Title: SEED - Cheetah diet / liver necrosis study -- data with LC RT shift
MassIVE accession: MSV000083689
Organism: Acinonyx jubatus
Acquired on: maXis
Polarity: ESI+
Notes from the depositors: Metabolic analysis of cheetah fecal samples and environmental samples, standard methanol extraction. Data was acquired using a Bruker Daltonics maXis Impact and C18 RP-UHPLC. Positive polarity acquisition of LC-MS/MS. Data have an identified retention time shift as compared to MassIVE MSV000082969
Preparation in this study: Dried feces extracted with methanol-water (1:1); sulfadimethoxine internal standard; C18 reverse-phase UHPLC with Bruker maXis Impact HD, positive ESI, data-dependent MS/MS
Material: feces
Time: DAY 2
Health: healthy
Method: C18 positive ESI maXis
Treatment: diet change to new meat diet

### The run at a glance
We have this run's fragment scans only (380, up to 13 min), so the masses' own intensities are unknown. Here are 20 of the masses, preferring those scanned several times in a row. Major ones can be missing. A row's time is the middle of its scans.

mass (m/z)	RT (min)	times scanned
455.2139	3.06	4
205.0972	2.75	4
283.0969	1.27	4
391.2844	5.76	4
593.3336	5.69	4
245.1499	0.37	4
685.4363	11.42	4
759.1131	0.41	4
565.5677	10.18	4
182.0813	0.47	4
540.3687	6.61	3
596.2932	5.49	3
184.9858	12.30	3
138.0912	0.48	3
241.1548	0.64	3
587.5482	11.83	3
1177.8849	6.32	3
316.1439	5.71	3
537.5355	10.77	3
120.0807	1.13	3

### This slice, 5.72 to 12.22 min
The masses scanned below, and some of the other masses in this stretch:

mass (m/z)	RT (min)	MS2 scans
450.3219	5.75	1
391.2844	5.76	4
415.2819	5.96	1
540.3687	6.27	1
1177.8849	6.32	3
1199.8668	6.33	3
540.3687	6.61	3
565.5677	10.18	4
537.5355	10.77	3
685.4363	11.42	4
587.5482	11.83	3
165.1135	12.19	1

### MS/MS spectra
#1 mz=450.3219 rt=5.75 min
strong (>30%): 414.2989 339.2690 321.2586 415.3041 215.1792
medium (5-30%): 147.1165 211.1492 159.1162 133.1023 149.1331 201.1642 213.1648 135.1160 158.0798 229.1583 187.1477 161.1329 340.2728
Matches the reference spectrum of glycodeoxycholic acid. Formula C26H43NO5, ion [M+H]+, structure O=C(O)CNC(=O)CCC(C)C1CCC2C3CCC4CC(O)CCC4(C)C3CC(O)C12C. Isomers are not excluded.
Peak formulas, by exact mass: m/z 135.1160 C10H15+; m/z 147.1165 C11H15+; m/z 149.1331 C11H17+; m/z 159.1162 C12H15+; m/z 161.1329 C12H17+; m/z 187.1477 C14H19+; m/z 201.1642 C15H21+; m/z 215.1792 C16H23+; m/z 229.1583 C16H21O+; m/z 321.2586 C24H33+; m/z 339.2690 C24H35O+; m/z 414.2989 C26H40NO3+ (loss of 2 H2O)

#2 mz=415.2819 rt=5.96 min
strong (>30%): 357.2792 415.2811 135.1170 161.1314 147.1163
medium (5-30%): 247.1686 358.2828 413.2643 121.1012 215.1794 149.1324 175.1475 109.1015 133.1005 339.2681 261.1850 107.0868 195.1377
Neutral formula C24H40O4 ([M+Na]+); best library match Deoxycholic acid, SMILES CC(CCC(=O)O)C1CCC2C3CCC4CC(O)CCC4(C)C3CC(O)C12C. The isomer CC(CCC(=O)O)C1CCC2C3CCC4C(O)C(O)CCC4(C)C3CCC12C fits about as well.
Peak formulas, by exact mass: m/z 109.1015 C8H13+; m/z 121.1012 C9H13+; m/z 133.1005 C10H13+; m/z 135.1170 C10H15+; m/z 147.1163 C11H15+; m/z 149.1324 C11H17+; m/z 175.1475 C13H19+; m/z 195.1377 C12H19O2+; m/z 215.1794 C16H23+; m/z 247.1686 C16H23O2+; m/z 261.1850 C17H25O2+; m/z 339.2681 C24H35O+; m/z 357.2792 C24H37O2+; m/z 415.2811 precursor

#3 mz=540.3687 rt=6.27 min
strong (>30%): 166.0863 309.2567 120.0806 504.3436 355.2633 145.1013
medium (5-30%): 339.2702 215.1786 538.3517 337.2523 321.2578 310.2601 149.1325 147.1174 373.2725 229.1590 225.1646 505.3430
Tentative: Phenylalanine conjugated chenodeoxycholic acid (C33H49NO5, [M+H]+), CC(CCC(=O)NC(Cc1ccccc1)C(=O)O)C1CCC2C3C(O)CC4CC(O)CCC4(C)C3CCC12C, or a close isomer. Alternative with the same formula: Phe-DCA (CC(CCC(=O)NC(Cc1ccccc1)C(=O)O)C1CCC2C3CCC4CC(O)CCC4(C)C3CC(O)C12C).
Peak formulas, by exact mass: m/z 120.0806 C8H10N+; m/z 145.1013 C11H13+; m/z 147.1174 C11H15+; m/z 149.1325 C11H17+; m/z 166.0863 C9H12NO2+; m/z 215.1786 C16H23+; m/z 225.1646 C17H21+; m/z 229.1590 C16H21O+; m/z 321.2578 C24H33+

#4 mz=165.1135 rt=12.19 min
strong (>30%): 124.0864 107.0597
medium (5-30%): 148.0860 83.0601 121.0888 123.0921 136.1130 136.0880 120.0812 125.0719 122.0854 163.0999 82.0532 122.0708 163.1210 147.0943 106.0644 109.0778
The ion is C8H13N4+. Estimated probability 0.95.
Peak formulas, by exact mass: m/z 83.0601 C4H7N2+ (loss of C4H6N2); m/z 106.0644 C7H8N+ (loss of CH5N3); m/z 107.0597 C6H7N2+ (loss of C2H6N2); m/z 122.0708 C6H8N3+ (loss of C2H5N); m/z 123.0921 C7H11N2+ (loss of CH2N2); m/z 124.0864 C6H10N3+ (loss of C2H3N); m/z 148.0860 C8H10N3+ (loss of NH3)

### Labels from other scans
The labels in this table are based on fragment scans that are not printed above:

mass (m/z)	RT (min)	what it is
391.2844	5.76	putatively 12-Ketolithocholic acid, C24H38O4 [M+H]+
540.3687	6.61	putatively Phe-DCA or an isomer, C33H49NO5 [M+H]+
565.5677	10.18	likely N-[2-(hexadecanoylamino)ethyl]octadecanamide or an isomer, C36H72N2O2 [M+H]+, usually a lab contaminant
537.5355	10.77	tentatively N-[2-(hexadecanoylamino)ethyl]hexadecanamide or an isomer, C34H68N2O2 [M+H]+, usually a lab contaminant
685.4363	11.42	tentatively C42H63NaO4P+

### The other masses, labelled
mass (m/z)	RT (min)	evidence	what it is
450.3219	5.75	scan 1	putatively glycodeoxycholic acid, C26H43NO5 [M+H]+
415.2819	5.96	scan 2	putatively Deoxycholic acid or an isomer, C24H40O4 [M+Na]+
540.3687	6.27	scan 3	tentatively Phenylalanine conjugated chenodeoxycholic acid or an isomer, C33H49NO5 [M+H]+
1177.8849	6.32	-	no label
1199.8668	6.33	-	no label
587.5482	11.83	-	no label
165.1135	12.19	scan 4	C8H13N4+